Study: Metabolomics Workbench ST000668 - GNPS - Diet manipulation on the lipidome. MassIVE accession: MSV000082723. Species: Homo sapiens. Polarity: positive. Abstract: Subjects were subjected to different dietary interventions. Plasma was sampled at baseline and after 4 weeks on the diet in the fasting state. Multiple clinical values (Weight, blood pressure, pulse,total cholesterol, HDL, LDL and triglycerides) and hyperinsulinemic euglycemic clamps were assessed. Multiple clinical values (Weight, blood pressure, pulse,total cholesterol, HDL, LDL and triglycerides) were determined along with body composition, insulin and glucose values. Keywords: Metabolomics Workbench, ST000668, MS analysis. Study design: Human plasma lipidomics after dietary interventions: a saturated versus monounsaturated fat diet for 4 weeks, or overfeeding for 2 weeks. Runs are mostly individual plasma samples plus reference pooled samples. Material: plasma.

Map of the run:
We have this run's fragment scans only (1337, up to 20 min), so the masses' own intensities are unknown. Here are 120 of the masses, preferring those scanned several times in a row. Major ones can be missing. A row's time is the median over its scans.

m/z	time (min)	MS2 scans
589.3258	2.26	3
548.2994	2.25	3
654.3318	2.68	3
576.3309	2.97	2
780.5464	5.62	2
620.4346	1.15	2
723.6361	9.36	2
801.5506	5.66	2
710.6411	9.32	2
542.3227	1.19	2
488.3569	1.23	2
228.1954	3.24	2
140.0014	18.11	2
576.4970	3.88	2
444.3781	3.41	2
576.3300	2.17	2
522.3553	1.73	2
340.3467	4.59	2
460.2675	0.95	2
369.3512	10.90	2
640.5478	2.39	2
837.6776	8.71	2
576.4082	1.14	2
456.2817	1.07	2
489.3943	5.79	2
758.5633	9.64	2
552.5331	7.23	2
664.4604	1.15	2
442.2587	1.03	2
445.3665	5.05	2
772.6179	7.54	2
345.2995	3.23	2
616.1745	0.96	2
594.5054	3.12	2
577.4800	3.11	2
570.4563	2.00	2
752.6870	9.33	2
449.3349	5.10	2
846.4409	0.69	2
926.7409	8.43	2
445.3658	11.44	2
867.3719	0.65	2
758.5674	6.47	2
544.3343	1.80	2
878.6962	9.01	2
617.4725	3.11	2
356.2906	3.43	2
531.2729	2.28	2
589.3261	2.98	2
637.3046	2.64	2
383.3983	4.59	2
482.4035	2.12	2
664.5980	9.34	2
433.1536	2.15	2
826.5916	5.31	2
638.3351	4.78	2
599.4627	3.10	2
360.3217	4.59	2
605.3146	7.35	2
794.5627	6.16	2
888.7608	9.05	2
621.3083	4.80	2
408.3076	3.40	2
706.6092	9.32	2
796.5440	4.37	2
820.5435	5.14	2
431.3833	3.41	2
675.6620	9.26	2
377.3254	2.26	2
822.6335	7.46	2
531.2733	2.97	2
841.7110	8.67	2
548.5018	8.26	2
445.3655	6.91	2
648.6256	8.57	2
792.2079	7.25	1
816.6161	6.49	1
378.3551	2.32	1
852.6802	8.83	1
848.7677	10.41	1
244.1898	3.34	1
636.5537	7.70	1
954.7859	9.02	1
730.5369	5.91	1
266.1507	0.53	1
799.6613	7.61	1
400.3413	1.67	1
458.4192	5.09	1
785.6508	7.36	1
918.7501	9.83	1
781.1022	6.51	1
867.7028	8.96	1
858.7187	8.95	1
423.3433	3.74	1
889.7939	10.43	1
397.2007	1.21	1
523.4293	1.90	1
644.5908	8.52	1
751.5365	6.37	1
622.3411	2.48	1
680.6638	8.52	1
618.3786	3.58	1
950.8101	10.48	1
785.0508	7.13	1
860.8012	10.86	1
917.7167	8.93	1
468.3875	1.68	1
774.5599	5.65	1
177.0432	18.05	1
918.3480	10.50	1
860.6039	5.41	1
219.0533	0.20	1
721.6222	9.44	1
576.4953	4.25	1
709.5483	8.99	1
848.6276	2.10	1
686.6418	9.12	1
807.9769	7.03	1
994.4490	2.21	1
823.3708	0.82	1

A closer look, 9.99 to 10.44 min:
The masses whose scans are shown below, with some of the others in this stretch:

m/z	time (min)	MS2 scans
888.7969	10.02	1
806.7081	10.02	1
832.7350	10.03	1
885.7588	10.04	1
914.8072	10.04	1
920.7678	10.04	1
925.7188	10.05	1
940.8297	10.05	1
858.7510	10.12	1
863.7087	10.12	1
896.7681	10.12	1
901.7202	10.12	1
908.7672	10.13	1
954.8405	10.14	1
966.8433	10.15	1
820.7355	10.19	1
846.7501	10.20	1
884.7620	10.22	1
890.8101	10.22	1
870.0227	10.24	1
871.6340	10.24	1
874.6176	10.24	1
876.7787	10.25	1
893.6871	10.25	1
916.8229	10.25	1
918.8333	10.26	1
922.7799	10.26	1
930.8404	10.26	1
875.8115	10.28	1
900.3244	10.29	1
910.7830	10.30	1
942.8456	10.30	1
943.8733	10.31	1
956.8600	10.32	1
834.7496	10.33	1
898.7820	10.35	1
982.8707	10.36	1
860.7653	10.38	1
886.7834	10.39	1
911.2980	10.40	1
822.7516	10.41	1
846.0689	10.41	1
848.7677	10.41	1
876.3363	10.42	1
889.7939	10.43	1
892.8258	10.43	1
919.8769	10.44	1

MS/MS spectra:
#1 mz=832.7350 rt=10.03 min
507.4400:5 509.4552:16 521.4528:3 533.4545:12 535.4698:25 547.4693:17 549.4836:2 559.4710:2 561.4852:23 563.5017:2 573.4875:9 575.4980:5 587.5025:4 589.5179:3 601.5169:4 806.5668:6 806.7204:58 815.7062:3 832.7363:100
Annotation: The ion is C52H98NO6+. Confidence 0.99. Likely class: Glycerolipids.
Peak assignments:
  507.4400 = C32H59O4+
  509.4552 = C32H61O4+
  533.4545 = C34H61O4+
  535.4698 = C34H63O4+
  547.4693 = C35H63O4+
  559.4710 = C36H63O4+
  561.4852 = C36H65O4+
  563.5017 = C36H67O4+
  573.4875 = C37H65O4+
  587.5025 = C38H67O4+
  589.5179 = C38H69O4+
  601.5169 = C39H69O4+
  806.7204 = C50H96NO6+ loss of C2H2
  832.7363 = C52H98NO6+ (precursor)

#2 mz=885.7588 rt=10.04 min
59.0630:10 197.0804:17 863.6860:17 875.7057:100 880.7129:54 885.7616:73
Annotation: Ion formula probably C55H101N2O6+. This ion alone may not settle the call. Some main peaks are unassigned, so the spectrum may be mixed.

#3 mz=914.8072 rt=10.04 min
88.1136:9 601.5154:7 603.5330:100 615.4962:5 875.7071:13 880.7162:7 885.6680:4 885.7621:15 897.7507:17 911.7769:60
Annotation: Ion formula probably C58H108NO6+.

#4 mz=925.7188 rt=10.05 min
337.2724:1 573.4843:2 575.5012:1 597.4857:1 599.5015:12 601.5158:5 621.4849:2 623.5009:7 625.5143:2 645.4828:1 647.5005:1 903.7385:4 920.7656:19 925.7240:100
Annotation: The ion is C59H98NaO6+. Confidence 0.91. Likely class: Glycerolipids.
Peak assignments:
  625.5143 = C39H70NaO4+
  645.4828 = C41H66NaO4+
  925.7240 = C59H98NaO6+ (precursor)

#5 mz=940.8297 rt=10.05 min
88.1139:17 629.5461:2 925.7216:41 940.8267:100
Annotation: The ion is C60H110NO6+. A better scan would help confirm this.

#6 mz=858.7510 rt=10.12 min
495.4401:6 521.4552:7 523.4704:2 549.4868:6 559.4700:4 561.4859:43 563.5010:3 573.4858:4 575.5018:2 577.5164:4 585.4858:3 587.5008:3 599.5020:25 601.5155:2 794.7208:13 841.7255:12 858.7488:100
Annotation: The ion is C54H100NO6+. Confidence 1.00. Likely class: Glycerolipids.
Peak assignments:
  495.4401 = C31H59O4+
  521.4552 = C33H61O4+
  523.4704 = C33H63O4+
  549.4868 = C35H65O4+
  559.4700 = C36H63O4+
  561.4859 = C36H65O4+
  563.5010 = C36H67O4+
  573.4858 = C37H65O4+
  575.5018 = C37H67O4+
  577.5164 = C37H69O4+
  585.4858 = C38H65O4+
  587.5008 = C38H67O4+
  599.5020 = C39H67O4+
  601.5155 = C39H69O4+
  794.7208 = C49H96NO6+ loss of C5H4
  841.7255 = C54H97O6+ loss of NH3
  858.7488 = C54H100NO6+ (precursor)

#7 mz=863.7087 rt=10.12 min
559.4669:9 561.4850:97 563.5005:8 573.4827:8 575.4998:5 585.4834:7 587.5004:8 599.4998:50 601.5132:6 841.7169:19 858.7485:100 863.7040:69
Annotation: Ion formula probably C54H96NaO6+. Confidence 0.58.
Peak assignments:
  559.4669 = C34H64NaO4+
  573.4827 = C35H66NaO4+
  585.4834 = C36H66NaO4+
  601.5132 = C37H70NaO4+
  863.7040 = C54H96NaO6+ (precursor)

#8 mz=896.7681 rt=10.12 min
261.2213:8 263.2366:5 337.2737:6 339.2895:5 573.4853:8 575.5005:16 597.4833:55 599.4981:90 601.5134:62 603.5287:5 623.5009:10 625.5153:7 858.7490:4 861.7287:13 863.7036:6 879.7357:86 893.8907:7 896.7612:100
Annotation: Formula only (level 4): ion C57H102NO6+; adduct uncertain.
Peak assignments:
  261.2213 = C18H29O+
  263.2366 = C18H31O+
  337.2737 = C21H37O3+
  339.2895 = C21H39O3+
  573.4853 = C37H65O4+
  575.5005 = C37H67O4+
  623.5009 = C41H67O4+
  625.5153 = C41H69O4+
  861.7287 = C57H97O5+ loss of H2O + NH3
  896.7612 = C57H102NO6+ (precursor)

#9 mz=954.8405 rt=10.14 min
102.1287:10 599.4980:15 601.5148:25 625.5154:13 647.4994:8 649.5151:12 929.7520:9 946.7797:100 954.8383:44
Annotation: Ion formula probably C61H112NO6+. A better scan would help confirm this. Some main peaks are unassigned, so the spectrum may be mixed.

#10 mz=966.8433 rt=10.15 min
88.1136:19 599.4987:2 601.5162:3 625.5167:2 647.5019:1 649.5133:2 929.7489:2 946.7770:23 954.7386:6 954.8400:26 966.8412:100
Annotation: Ion formula probably C62H112NO6+. A better scan would help confirm this.

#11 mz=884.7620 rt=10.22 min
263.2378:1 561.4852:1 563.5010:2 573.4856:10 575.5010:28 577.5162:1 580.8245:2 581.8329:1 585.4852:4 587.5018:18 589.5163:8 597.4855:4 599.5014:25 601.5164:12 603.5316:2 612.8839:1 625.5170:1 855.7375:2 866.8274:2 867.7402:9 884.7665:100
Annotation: Likely formula C56H98O6 ([M+NH4]+, ion C56H102NO6+). Confidence 0.99. Likely class: Glycerolipids.
Peak assignments:
  263.2378 = C18H31O+
  561.4852 = C36H65O4+
  563.5010 = C36H67O4+
  573.4856 = C37H65O4+
  575.5010 = C37H67O4+
  577.5162 = C37H69O4+
  585.4852 = C38H65O4+
  587.5018 = C38H67O4+
  589.5163 = C38H69O4+
  597.4855 = C39H65O4+
  599.5014 = C39H67O4+
  601.5164 = C39H69O4+
  603.5316 = C39H71O4+
  625.5170 = C41H69O4+
  867.7402 = C56H99O6+ loss of NH3
  884.7665 = C56H102NO6+ (precursor)

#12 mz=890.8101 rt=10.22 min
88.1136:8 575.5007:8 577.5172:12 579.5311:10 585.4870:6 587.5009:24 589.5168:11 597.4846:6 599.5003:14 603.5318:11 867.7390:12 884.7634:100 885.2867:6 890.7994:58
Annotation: Ion formula probably C56H108NO6+. A better scan would help confirm this. Some main peaks are unassigned, so the spectrum may be mixed.

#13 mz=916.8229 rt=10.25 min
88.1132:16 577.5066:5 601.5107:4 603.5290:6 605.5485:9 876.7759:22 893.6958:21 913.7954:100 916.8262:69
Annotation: Ion formula probably C58H108NO6+. What was isolated is the M+2 isotope of that ion.

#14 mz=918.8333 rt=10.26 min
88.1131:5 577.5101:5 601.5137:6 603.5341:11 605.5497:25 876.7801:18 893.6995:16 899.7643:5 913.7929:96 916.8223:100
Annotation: Ion formula probably C58H110NO6+.

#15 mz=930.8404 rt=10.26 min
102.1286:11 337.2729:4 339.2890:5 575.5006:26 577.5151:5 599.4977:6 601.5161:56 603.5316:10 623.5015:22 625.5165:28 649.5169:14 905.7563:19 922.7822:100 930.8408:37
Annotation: Ion formula probably C59H112NO6+. Some main peaks are unassigned, so the spectrum may be mixed.

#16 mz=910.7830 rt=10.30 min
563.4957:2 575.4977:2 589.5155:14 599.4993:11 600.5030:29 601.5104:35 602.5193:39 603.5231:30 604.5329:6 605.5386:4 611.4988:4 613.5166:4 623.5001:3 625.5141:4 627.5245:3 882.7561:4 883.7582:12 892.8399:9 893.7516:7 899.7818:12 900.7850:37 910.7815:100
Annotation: Ion formula probably C58H104NO6+.

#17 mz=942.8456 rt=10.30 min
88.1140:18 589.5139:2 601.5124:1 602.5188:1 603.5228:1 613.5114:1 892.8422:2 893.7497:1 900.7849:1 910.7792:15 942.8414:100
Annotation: Ion formula probably C60H112NO6+.

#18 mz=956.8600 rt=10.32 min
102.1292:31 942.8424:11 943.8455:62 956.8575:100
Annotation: Ion formula probably C61H114NO6+. A better scan would help confirm this.

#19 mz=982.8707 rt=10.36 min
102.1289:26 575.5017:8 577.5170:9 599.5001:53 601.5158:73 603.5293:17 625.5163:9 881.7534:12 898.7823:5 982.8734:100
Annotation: Likely formula C63H112O6 ([M+NH4]+, ion C63H116NO6+). Confidence 0.94.
Peak assignments:
  575.5017 = C37H67O4+
  577.5170 = C37H69O4+
  599.5001 = C39H67O4+
  601.5158 = C39H69O4+
  625.5163 = C41H69O4+
  898.7823 = C57H104NO6+ loss of C6H12
  982.8734 = C63H116NO6+ (precursor)

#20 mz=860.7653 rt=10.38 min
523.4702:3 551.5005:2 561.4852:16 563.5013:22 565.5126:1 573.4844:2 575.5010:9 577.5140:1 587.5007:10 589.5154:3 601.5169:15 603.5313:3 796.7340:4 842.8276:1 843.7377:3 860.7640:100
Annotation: Lipid: TG 51:3 (C54H98O6, [M+NH4]+).
Peak assignments:
  523.4702 = C33H63O4+
  551.5005 = C35H67O4+
  561.4852 = C36H65O4+
  563.5013 = C36H67O4+
  573.4844 = C37H65O4+
  575.5010 = C37H67O4+
  587.5007 = C38H67O4+
  589.5154 = C38H69O4+
  601.5169 = C39H69O4+
  603.5313 = C39H71O4+
  796.7340 = C49H98NO6+ loss of C5H4
  860.7640 = C54H102NO6+ (precursor)

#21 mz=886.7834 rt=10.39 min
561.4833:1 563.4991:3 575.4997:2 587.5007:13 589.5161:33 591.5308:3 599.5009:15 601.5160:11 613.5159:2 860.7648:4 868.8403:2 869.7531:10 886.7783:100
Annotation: Lipid: TG 53:4 (C56H100O6, [M+NH4]+).
Peak assignments:
  575.4997 = C37H67O4+
  587.5007 = C38H67O4+
  589.5161 = C38H69O4+
  599.5009 = C39H67O4+
  601.5160 = C39H69O4+
  613.5159 = C40H69O4+
  860.7648 = C54H102NO6+ loss of C2H2
  886.7783 = C56H104NO6+ (precursor)

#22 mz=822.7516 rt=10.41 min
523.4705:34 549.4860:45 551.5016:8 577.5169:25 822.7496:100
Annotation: Lipid: TG 48:1 (C51H96O6, [M+NH4]+).
Peak assignments:
  523.4705 = C33H63O4+
  549.4860 = C35H65O4+
  551.5016 = C35H67O4+
  577.5169 = C37H69O4+
  822.7496 = C51H100NO6+ (precursor)

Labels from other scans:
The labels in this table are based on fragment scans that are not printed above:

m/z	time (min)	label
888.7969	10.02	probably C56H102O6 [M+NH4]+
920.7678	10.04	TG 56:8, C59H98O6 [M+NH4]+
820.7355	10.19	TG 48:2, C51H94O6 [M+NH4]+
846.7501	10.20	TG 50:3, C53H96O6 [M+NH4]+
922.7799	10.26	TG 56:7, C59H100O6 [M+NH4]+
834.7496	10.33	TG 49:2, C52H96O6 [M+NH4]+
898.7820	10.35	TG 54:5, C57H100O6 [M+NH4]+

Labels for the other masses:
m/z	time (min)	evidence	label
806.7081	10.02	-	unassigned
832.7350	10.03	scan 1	C52H98NO6+
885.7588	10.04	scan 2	tentatively C55H101N2O6+ (the spectrum may be mixed)
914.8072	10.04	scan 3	tentatively C58H108NO6+
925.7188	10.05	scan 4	C59H98NaO6+
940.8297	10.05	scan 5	probably C60H110NO6+
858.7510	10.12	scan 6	C54H100NO6+
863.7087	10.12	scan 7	tentatively C54H96NaO6+
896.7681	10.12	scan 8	C57H102NO6+
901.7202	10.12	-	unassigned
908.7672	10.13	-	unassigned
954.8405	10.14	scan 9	tentatively C61H112NO6+ (the spectrum may be mixed)
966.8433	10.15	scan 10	tentatively C62H112NO6+
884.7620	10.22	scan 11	probably C56H98O6 [M+NH4]+
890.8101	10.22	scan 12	tentatively C56H108NO6+ (the spectrum may be mixed)
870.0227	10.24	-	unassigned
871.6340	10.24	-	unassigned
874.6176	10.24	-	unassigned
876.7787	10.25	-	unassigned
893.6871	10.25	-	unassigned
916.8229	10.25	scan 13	perhaps an isotope peak of C58H108NO6+
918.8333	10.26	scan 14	perhaps an isotope peak of C58H110NO6+
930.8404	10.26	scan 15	tentatively C59H112NO6+ (the spectrum may be mixed)
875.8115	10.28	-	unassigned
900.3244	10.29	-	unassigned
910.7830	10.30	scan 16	tentatively C58H104NO6+
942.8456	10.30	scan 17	tentatively C60H112NO6+
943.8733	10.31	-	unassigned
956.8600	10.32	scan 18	tentatively C61H114NO6+
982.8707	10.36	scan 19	probably C63H112O6 [M+NH4]+
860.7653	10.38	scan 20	TG 51:3, C54H98O6 [M+NH4]+
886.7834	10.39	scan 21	TG 53:4, C56H100O6 [M+NH4]+
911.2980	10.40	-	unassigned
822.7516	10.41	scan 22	TG 48:1, C51H96O6 [M+NH4]+
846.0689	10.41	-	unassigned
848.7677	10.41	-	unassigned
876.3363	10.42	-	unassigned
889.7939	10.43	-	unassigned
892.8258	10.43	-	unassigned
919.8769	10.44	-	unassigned